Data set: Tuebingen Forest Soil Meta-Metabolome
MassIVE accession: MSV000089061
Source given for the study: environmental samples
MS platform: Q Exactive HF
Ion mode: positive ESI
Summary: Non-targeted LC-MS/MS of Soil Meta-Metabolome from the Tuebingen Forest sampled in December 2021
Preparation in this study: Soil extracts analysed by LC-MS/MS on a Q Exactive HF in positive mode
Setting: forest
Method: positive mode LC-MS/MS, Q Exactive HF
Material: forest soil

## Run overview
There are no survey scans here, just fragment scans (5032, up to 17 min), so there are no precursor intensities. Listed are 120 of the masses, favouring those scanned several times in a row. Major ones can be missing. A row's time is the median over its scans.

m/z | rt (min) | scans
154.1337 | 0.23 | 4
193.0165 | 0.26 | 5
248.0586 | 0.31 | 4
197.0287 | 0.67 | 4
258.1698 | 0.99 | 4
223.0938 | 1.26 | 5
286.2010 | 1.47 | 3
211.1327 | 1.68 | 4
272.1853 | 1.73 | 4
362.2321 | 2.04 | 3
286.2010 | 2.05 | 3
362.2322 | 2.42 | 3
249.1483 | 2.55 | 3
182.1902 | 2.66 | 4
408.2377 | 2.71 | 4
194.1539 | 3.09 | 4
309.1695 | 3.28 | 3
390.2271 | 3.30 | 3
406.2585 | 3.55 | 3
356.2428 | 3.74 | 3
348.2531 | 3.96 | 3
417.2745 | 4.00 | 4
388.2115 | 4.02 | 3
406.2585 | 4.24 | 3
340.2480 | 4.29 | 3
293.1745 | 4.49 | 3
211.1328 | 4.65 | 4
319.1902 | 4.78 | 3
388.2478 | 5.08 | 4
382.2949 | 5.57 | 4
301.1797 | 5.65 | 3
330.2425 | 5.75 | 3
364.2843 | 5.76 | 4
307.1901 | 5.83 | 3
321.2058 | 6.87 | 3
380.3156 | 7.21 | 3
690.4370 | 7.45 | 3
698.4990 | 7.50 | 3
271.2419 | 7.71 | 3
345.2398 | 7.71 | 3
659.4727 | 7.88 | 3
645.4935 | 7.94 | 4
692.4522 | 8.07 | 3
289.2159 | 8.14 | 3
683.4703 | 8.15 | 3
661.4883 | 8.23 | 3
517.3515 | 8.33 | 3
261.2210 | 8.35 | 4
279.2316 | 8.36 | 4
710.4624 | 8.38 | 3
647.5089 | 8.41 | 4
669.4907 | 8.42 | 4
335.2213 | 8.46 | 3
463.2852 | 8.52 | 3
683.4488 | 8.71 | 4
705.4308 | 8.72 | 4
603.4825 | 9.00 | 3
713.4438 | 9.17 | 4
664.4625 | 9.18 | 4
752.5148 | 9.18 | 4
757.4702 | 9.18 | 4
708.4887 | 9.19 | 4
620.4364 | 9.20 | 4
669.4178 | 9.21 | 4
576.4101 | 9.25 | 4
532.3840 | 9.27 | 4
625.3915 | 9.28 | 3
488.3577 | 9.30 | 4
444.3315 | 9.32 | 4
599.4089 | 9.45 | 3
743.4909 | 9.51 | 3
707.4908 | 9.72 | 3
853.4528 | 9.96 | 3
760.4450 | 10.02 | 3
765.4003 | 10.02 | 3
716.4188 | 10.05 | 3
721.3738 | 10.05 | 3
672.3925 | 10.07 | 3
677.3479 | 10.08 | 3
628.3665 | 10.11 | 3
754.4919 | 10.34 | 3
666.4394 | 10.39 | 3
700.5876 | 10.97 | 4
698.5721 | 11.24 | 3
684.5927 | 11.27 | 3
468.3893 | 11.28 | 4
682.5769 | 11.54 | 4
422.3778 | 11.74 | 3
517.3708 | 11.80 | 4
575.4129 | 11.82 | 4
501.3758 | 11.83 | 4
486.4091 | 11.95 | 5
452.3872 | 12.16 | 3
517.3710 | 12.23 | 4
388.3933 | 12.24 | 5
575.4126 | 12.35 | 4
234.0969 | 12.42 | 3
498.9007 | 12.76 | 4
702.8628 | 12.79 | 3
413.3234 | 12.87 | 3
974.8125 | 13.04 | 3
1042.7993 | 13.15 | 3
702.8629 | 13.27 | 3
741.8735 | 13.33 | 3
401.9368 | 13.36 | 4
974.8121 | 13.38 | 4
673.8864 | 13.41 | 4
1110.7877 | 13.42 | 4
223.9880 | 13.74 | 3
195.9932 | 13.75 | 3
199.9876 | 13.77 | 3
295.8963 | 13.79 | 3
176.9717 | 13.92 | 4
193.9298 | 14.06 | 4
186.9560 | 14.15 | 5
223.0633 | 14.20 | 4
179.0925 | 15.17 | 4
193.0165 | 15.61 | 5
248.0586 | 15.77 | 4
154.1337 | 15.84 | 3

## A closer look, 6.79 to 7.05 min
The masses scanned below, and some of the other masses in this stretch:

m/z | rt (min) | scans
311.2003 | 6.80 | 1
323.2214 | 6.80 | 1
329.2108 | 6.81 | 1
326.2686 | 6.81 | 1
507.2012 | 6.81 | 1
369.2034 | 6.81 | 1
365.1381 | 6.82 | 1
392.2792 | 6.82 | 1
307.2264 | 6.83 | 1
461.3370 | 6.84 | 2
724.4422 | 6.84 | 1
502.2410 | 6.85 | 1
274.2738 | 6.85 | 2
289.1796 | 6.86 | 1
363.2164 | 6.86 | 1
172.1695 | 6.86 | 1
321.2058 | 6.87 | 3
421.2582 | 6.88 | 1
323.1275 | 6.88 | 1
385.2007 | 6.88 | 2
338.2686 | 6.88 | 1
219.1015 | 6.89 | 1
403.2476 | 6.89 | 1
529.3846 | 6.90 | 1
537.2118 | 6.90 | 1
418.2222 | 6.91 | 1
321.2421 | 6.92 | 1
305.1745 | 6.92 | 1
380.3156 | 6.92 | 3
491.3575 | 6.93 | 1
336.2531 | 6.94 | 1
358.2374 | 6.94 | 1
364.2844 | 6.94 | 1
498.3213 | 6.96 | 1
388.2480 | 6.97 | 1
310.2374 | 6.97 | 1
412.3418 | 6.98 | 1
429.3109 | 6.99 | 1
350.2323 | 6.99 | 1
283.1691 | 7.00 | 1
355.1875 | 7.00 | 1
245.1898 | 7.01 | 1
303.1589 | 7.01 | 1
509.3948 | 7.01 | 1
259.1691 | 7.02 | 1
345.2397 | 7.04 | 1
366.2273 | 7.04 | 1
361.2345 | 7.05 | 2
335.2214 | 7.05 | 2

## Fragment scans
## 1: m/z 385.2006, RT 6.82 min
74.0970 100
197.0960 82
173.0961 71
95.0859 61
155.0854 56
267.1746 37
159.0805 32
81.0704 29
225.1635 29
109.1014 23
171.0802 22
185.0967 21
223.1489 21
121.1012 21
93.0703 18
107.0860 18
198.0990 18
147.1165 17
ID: Likely formula C23H28O5 ([M+H]+, ion C23H29O5+).
Ranked candidates:
- 6% CC(=O)c1ccc2c(c1)C=CC1C(C)(COC(=O)CCC(=O)O)CCCC21C as [M+H]+ (in silico)
- 6% CC(=O)c1ccc2c(c1)C(O)CC1C(C)(COC(=O)CCC(=O)O)CCCC21C as [M+H-H2O]+
- 88% something else
Peak formulas, by exact mass:
- m/z 267.1746 C19H23O+ (loss of C4H6O4)
- m/z 225.1635 C17H21+ (loss of C6H8O5)
- m/z 223.1489 C17H19+ (loss of C6H10O5)
- m/z 197.0960 C14H13O+ (loss of C9H16O4)
- m/z 185.0967 C13H13O+
- m/z 173.0961 C12H13O+
- m/z 171.0802 C12H11O+
- m/z 159.0805 C11H11O+
- m/z 155.0854 C12H11+
- m/z 109.1014 C8H13+
- m/z 107.0860 C8H11+
- m/z 95.0859 C7H11+
- m/z 93.0703 C7H9+
- m/z 81.0704 C6H9+

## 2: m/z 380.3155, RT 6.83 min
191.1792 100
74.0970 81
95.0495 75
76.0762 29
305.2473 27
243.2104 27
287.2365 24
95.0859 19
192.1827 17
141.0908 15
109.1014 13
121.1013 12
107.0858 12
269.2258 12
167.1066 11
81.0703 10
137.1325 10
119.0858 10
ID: Tentative composition C23H42NO3+.
Peak formulas, by exact mass:
- m/z 305.2473 C20H33O2+ (loss of C3H9NO)
- m/z 287.2365 C20H31O+
- m/z 269.2258 C20H29+
- m/z 191.1792 C14H23+ (loss of C9H19NO3)
- m/z 167.1066 C10H15O2+
- m/z 141.0908 C8H13O2+
- m/z 137.1325 C10H17+
- m/z 119.0858 C9H11+
- m/z 109.1014 C8H13+
- m/z 107.0858 C8H11+
- m/z 95.0859 C7H11+
- m/z 95.0495 C6H7O+
- m/z 81.0703 C6H9+
- m/z 76.0762 C3H10NO+
- m/z 74.0970 C4H12N+

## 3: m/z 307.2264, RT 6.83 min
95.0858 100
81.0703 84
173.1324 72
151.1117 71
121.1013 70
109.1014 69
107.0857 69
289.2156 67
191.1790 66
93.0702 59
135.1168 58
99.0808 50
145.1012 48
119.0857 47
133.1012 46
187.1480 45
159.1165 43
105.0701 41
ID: The ion is C19H31O3+.
Peak formulas, by exact mass:
- m/z 289.2156 C19H29O2+ (loss of H2O)
- m/z 191.1790 C14H23+ (loss of C5H8O3)
- m/z 187.1480 C14H19+ (loss of C5H12O3)
- m/z 151.1117 C10H15O+ (loss of C9H16O2)
- m/z 119.0857 C9H11+ (loss of C10H20O3)
- m/z 109.1014 C8H13+ (loss of C11H18O3)
- m/z 107.0857 C8H11+
- m/z 105.0701 C8H9+
- m/z 99.0808 C6H11O+
- m/z 95.0858 C7H11+
- m/z 93.0702 C7H9+
- m/z 81.0703 C6H9+

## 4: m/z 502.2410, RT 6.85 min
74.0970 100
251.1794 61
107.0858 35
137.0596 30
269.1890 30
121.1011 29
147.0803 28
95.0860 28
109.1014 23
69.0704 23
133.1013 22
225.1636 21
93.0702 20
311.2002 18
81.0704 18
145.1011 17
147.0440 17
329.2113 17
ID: By mass alone: 109.1014 C8H13+, 107.0858 C8H11+, 95.0860 C7H11+, 93.0702 C7H9+, 81.0704 C6H9+, 74.0970 C4H12N+, 69.0704 C5H9+. Formula candidates: C25H37NNaO8+, score 0.14.

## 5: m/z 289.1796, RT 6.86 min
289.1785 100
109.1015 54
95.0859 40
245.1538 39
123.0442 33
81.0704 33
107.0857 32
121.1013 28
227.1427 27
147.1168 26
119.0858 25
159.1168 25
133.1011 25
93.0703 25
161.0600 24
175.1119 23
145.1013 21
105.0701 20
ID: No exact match. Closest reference: 7-ethenyl-1,4a,7-trimethyl-6-oxo-2,3,4,8,8a,9,10,10a-octahydrophenanthrene-1-carboxylic acid, C=CC1(C)CC2CCC3C(C)(C(=O)O)CCCC3(C)C2=CC1=O ([M+H]+ 317.2111), shifted by -28.0313 (-C2H4). So [M+H]+ of C18H24O3. The formula is firmer than the structure.
Peak formulas, by exact mass:
- m/z 289.1785 C18H25O3+ precursor
- m/z 175.1119 C12H15O+ (loss of C6H10O2)
- m/z 119.0858 C9H11+ (loss of C9H14O3)
- m/z 109.1015 C8H13+ (loss of C10H12O3)
- m/z 107.0857 C8H11+ (loss of C10H14O3)
- m/z 105.0701 C8H9+ (loss of C10H16O3)
- m/z 95.0859 C7H11+ (loss of C11H14O3)
- m/z 93.0703 C7H9+ (loss of C11H16O3)
- m/z 81.0704 C6H9+

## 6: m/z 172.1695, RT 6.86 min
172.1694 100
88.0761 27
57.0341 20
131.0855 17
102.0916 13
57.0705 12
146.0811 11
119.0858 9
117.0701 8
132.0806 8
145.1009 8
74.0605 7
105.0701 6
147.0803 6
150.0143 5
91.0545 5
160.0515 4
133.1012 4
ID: Likely formula C10H21NO ([M+H]+, ion C10H22NO+).

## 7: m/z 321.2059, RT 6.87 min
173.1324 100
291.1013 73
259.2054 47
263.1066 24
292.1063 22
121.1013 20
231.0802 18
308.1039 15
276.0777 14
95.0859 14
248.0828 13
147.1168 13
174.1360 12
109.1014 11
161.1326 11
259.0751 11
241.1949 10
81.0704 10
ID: Likely formula C19H28O4 ([M+H]+, ion C19H29O4+).
Peak formulas, by exact mass:
- m/z 259.2054 C18H27O+ (loss of CH2O3)
- m/z 241.1949 C18H25+ (loss of CH4O4)
- m/z 161.1326 C12H17+ (loss of C7H12O4)
- m/z 109.1014 C8H13+
- m/z 95.0859 C7H11+
- m/z 81.0704 C6H9+

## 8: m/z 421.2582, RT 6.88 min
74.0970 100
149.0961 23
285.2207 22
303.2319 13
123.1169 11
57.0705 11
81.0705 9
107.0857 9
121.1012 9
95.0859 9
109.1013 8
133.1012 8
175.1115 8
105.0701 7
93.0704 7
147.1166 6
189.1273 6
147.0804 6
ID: Tentative composition C24H37O6+. Another ion of the same compound would help confirm this. Much of the strong signal is not assigned to this ion.

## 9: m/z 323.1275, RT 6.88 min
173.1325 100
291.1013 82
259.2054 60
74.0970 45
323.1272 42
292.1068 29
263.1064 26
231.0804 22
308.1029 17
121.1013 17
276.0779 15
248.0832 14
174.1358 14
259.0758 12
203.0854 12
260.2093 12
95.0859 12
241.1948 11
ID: The ion is C20H19O4+.

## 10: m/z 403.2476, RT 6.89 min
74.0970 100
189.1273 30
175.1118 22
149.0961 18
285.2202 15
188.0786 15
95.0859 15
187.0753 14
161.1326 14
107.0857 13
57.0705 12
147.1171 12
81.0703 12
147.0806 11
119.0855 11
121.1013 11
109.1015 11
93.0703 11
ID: The ion is C24H35O5+. Class: Prenol lipids.
Peak formulas, by exact mass:
- m/z 189.1273 C13H17O+
- m/z 187.0753 C12H11O2+
- m/z 175.1118 C12H15O+
- m/z 161.1326 C12H17+
- m/z 119.0855 C9H11+
- m/z 109.1015 C8H13+
- m/z 107.0857 C8H11+
- m/z 95.0859 C7H11+
- m/z 93.0703 C7H9+
- m/z 81.0703 C6H9+
- m/z 57.0705 C4H9+

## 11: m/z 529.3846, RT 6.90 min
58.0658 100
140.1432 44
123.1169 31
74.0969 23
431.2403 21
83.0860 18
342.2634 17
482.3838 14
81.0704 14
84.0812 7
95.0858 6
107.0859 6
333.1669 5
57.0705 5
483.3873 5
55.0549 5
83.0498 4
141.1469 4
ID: Likely formula C28H52N2O7 ([M+H]+, ion C28H53N2O7+).
Peak formulas, by exact mass:
- m/z 342.2634 C19H36NO4+ (loss of C9H17NO3)
- m/z 333.1669 C14H25N2O7+ (loss of C14H28)
- m/z 140.1432 C9H18N+
- m/z 107.0859 C8H11+
- m/z 95.0858 C7H11+
- m/z 84.0812 C5H10N+
- m/z 83.0860 C6H11+
- m/z 83.0498 C5H7O+
- m/z 81.0704 C6H9+
- m/z 74.0969 C4H12N+
- m/z 58.0658 C3H8N+
- m/z 57.0705 C4H9+
- m/z 55.0549 C4H7+

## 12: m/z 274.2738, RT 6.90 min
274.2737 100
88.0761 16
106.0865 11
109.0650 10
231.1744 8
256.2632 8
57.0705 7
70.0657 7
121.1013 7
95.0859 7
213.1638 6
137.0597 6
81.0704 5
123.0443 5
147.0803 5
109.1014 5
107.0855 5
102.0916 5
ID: The ion is C16H36NO2+.

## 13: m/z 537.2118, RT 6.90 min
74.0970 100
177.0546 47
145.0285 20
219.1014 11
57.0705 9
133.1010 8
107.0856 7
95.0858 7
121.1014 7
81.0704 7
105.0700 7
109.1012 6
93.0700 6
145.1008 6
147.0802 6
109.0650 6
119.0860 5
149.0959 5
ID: The ion is C30H33O9+. This scan alone may not settle the call. Much of the strong signal is not assigned to this ion.

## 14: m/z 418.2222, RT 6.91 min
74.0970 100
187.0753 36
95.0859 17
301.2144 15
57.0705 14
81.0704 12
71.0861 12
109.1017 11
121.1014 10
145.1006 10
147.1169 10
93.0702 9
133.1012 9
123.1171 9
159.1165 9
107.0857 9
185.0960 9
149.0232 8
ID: Tentative composition C23H32NO6+.
Peak formulas, by exact mass:
- m/z 187.0753 C12H11O2+
- m/z 185.0960 C13H13O+
- m/z 149.0232 C8H5O3+
- m/z 109.1017 C8H13+
- m/z 107.0857 C8H11+
- m/z 95.0859 C7H11+
- m/z 93.0702 C7H9+
- m/z 81.0704 C6H9+
- m/z 71.0861 C5H11+
- m/z 57.0705 C4H9+

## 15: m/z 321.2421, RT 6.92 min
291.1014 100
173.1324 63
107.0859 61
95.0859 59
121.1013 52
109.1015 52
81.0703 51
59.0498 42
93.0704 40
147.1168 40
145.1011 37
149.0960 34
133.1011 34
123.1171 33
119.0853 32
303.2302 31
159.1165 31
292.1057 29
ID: Likely formula C20H32O3 ([M+H]+, ion C20H33O3+).
Ranked candidates for C20H32O3 [M+H]+:
- 4% CC12CCC(O)C(C)(C)C1CCC1=C2CCC2(C)C(O)COC12
- 4% Mutiline, C=CC1(C)CC(O)C2(C)C(C)CCC3(CCC(=O)C32)C(C)C1O
- 3% CC(C)(O)C1=CC23CCC4C(C)(C)CCCC4(C)C2CC1OO3
- 89% something else
Peak formulas, by exact mass:
- m/z 119.0853 C9H11+
- m/z 109.1015 C8H13+
- m/z 107.0859 C8H11+
- m/z 95.0859 C7H11+
- m/z 93.0704 C7H9+
- m/z 81.0703 C6H9+
- m/z 59.0498 C3H7O+

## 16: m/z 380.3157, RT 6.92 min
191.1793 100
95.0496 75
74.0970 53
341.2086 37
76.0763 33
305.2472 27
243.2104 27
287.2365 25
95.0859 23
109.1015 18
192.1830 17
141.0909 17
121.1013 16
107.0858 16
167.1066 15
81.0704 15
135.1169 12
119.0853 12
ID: Tentative composition C23H42NO3+.
Peak formulas, by exact mass:
- m/z 305.2472 C20H33O2+ (loss of C3H9NO)
- m/z 287.2365 C20H31O+
- m/z 191.1793 C14H23+ (loss of C9H19NO3)
- m/z 167.1066 C10H15O2+
- m/z 141.0909 C8H13O2+
- m/z 119.0853 C9H11+
- m/z 109.1015 C8H13+
- m/z 107.0858 C8H11+
- m/z 95.0859 C7H11+
- m/z 95.0496 C6H7O+
- m/z 81.0704 C6H9+
- m/z 76.0763 C3H10NO+
- m/z 74.0970 C4H12N+

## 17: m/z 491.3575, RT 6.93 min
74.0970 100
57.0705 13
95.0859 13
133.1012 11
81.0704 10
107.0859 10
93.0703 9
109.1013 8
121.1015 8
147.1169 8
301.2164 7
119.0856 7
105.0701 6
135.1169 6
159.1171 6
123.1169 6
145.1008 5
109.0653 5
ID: By mass alone: 119.0856 C9H11+, 109.1013 C8H13+, 109.0653 C7H9O+, 107.0859 C8H11+, 105.0701 C8H9+, 95.0859 C7H11+, 93.0703 C7H9+, 81.0704 C6H9+, 74.0970 C4H12N+.

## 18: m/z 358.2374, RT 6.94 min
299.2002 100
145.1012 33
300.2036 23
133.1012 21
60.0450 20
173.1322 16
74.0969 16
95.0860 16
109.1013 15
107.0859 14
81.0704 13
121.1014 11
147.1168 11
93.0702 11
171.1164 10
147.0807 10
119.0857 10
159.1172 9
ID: Tentative composition C22H32NO3+.
Peak formulas, by exact mass:
- m/z 299.2002 C20H27O2+ (loss of C2H5NO)
- m/z 119.0857 C9H11+
- m/z 109.1013 C8H13+
- m/z 107.0859 C8H11+
- m/z 95.0860 C7H11+
- m/z 93.0702 C7H9+
- m/z 81.0704 C6H9+
- m/z 74.0969 C4H12N+
- m/z 60.0450 C2H6NO+

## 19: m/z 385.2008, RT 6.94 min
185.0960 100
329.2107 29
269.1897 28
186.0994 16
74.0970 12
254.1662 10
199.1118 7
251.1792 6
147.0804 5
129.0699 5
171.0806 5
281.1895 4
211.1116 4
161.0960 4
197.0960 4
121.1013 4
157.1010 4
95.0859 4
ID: Likely formula C23H28O5 ([M+H]+, ion C23H29O5+).
Peak formulas, by exact mass:
- m/z 329.2107 C21H29O3+ (loss of C2O2)
- m/z 281.1895 C20H25O+ (loss of C3H4O4)
- m/z 269.1897 C19H25O+ (loss of C4H4O4)
- m/z 251.1792 C19H23+ (loss of C4H6O5)
- m/z 199.1118 C14H15O+ (loss of C9H14O4)
- m/z 185.0960 C13H13O+
- m/z 171.0806 C12H11O+
- m/z 129.0699 C10H9+

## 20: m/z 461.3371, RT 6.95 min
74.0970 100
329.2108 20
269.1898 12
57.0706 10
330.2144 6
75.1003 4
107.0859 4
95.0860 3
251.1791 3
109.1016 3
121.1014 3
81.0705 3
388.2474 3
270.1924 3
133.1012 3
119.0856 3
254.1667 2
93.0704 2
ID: Tentative composition C27H45N2O4+.
Peak formulas, by exact mass:
- m/z 329.2108 C21H29O3+ (loss of C6H16N2O)
- m/z 269.1898 C19H25O+ (loss of C8H20N2O3)
- m/z 74.0970 C4H12N+
- m/z 57.0706 C4H9+

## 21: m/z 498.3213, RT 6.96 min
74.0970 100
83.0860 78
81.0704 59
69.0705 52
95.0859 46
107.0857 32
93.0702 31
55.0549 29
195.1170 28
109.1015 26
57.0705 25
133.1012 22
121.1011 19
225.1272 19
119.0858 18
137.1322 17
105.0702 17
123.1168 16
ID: Tentative composition C30H44NO5+. Another ion of the same compound would help confirm this.
Peak formulas, by exact mass:
- m/z 225.1272 C16H17O+
- m/z 195.1170 C15H15+
- m/z 137.1322 C10H17+
- m/z 119.0858 C9H11+
- m/z 109.1015 C8H13+
- m/z 107.0857 C8H11+
- m/z 105.0702 C8H9+
- m/z 95.0859 C7H11+
- m/z 93.0702 C7H9+
- m/z 83.0860 C6H11+
- m/z 81.0704 C6H9+
- m/z 74.0970 C4H12N+
- m/z 69.0705 C5H9+
- m/z 57.0705 C4H9+
- m/z 55.0549 C4H7+

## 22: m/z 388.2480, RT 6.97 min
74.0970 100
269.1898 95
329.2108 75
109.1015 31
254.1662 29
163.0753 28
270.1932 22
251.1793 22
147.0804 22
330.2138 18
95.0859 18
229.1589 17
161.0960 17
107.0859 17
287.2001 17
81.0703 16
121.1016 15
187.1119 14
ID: Tentative composition C23H34NO4+.
Peak formulas, by exact mass:
- m/z 329.2108 C21H29O3+ (loss of C2H5NO)
- m/z 287.2001 C19H27O2+ (loss of C4H7NO2)
- m/z 269.1898 C19H25O+ (loss of C4H9NO3)
- m/z 254.1662 C18H22O+•
- m/z 251.1793 C19H23+ (loss of C4H11NO4)
- m/z 229.1589 C16H21O+ (loss of C7H13NO3)
- m/z 187.1119 C13H15O+
- m/z 163.0753 C10H11O2+
- m/z 161.0960 C11H13O+
- m/z 109.1015 C8H13+
- m/z 107.0859 C8H11+
- m/z 95.0859 C7H11+
- m/z 81.0703 C6H9+
- m/z 74.0970 C4H12N+

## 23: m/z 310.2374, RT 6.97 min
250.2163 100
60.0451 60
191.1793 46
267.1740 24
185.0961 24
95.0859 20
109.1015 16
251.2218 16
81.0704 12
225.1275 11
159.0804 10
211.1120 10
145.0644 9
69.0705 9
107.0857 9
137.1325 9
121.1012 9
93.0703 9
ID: The ion is C18H32NO3+.
Peak formulas, by exact mass:
- m/z 250.2163 C16H28NO+ (loss of C2H4O2)
- m/z 191.1793 C14H23+ (loss of C4H9NO3)
- m/z 159.0804 C11H11O+
- m/z 145.0644 C10H9O+
- m/z 137.1325 C10H17+ (loss of C8H15NO3)
- m/z 109.1015 C8H13+
- m/z 107.0857 C8H11+
- m/z 95.0859 C7H11+
- m/z 93.0703 C7H9+
- m/z 81.0704 C6H9+
- m/z 69.0705 C5H9+
- m/z 60.0451 C2H6NO+

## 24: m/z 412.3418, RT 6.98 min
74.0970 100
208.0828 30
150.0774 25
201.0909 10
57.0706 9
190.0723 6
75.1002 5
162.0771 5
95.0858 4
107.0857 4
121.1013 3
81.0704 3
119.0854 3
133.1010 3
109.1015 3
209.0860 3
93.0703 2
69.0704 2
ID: The ion is C24H46NO4+. This scan alone may not settle the call.
Peak formulas, by exact mass:
- m/z 162.0771 C6H12NO4+
- m/z 95.0858 C7H11+
- m/z 57.0706 C4H9+

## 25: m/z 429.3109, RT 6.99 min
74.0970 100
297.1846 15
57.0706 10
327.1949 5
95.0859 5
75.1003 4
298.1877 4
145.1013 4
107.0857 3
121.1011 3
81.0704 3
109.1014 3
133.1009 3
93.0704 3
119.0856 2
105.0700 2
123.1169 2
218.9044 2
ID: Formula candidates: C26H41N2O3+, score 0.65. The first would be C26H40N2O3 as [M+H]+. Under C26H41N2O3+: fragments: 297.1846 C20H25O2+, 95.0859 C7H11+, 74.0970 C4H12N+, 57.0706 C4H9+.

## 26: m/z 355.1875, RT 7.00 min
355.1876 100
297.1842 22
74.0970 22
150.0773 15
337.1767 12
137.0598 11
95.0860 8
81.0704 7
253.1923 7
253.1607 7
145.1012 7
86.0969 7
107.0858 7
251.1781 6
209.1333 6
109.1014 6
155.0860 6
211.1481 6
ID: Mass differences fit H2O to 337.1767. Formula candidates: C18H23N6O2+, score 0.87. The first would be C18H22N6O2 as [M+H]+. Under C18H23N6O2+: assigned ions: 337.1767 C18H21N6O+, 155.0860 C12H11+, 150.0773 C6H8N5+, 137.0598 C8H9O2+, 109.1014 C8H13+, 107.0858 C8H11+, 95.0860 C7H11+, 86.0969 C5H12N+, 81.0704 C6H9+, 74.0970 C4H12N+.

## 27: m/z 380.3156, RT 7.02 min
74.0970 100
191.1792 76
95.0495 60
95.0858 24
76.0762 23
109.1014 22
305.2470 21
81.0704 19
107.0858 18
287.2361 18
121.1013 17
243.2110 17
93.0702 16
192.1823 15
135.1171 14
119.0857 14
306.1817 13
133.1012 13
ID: Tentative composition C23H42NO3+.
Peak formulas, by exact mass:
- m/z 305.2470 C20H33O2+ (loss of C3H9NO)
- m/z 191.1792 C14H23+ (loss of C9H19NO3)
- m/z 119.0857 C9H11+
- m/z 109.1014 C8H13+
- m/z 107.0858 C8H11+
- m/z 95.0858 C7H11+
- m/z 95.0495 C6H7O+
- m/z 93.0702 C7H9+
- m/z 81.0704 C6H9+
- m/z 76.0762 C3H10NO+
- m/z 74.0970 C4H12N+

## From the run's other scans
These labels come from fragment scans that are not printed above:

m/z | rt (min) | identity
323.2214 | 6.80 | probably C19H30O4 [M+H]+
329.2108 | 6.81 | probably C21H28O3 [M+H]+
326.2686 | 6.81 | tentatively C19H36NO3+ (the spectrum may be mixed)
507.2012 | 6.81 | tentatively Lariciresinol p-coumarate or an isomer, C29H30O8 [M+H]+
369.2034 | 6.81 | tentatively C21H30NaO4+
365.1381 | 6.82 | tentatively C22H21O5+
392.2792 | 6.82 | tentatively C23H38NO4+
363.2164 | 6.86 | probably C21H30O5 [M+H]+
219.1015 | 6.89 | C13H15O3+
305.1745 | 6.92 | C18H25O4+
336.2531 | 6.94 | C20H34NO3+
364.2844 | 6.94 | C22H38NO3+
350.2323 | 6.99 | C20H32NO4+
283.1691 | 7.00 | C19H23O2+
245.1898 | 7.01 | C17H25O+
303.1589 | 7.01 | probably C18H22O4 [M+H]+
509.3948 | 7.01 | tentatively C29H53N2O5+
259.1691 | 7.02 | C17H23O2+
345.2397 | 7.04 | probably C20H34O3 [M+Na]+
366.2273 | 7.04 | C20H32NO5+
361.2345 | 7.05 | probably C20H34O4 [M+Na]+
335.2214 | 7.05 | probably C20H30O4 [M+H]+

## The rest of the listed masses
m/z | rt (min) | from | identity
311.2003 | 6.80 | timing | probably [M+H-H2O]+ of the molecule that gives 329.2108 (C21H28O3)
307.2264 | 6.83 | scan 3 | C19H31O3+
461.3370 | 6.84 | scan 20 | tentatively C27H45N2O4+
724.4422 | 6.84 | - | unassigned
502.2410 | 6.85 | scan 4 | unassigned
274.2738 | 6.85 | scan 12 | probably C16H36NO2+
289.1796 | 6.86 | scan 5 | probably C18H24O3 [M+H]+
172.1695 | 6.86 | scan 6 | probably C10H21NO [M+H]+
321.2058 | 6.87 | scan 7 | probably C19H28O4 [M+H]+
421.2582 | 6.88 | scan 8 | tentatively C24H37O6+ (the spectrum may be mixed)
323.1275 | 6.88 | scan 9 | probably C20H19O4+
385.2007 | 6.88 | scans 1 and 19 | probably C23H28O5 [M+H]+
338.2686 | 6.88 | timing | probably [M+NH4]+ of the molecule that gives 321.2421 (C20H32O3)
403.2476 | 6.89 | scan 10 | C24H35O5+
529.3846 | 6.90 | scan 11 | probably C28H52N2O7 [M+H]+
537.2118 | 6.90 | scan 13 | probably C30H33O9+ (the spectrum may be mixed)
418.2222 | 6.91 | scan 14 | tentatively C23H32NO6+
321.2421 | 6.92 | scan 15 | probably C20H32O3 [M+H]+
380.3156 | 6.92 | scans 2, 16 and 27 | tentatively C23H42NO3+
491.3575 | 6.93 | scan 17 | unassigned
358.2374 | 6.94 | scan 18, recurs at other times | tentatively C22H32NO3+ (perhaps background, or a peak's tail)
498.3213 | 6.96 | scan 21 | tentatively C30H44NO5+
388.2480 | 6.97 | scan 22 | tentatively C23H34NO4+
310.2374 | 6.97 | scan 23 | C18H32NO3+
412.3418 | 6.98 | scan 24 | probably C24H46NO4+
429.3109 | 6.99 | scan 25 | unassigned
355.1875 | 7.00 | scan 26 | unassigned

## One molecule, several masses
- At 6.81 min, 2 masses probably come from one molecule, C21H28O3: 329.2108 [M+H]+ and 311.2003 [M+H-H2O]+.
- At 6.92 min, 2 masses probably come from one molecule, C20H32O3: 321.2421 [M+H]+ and 338.2686 [M+NH4]+.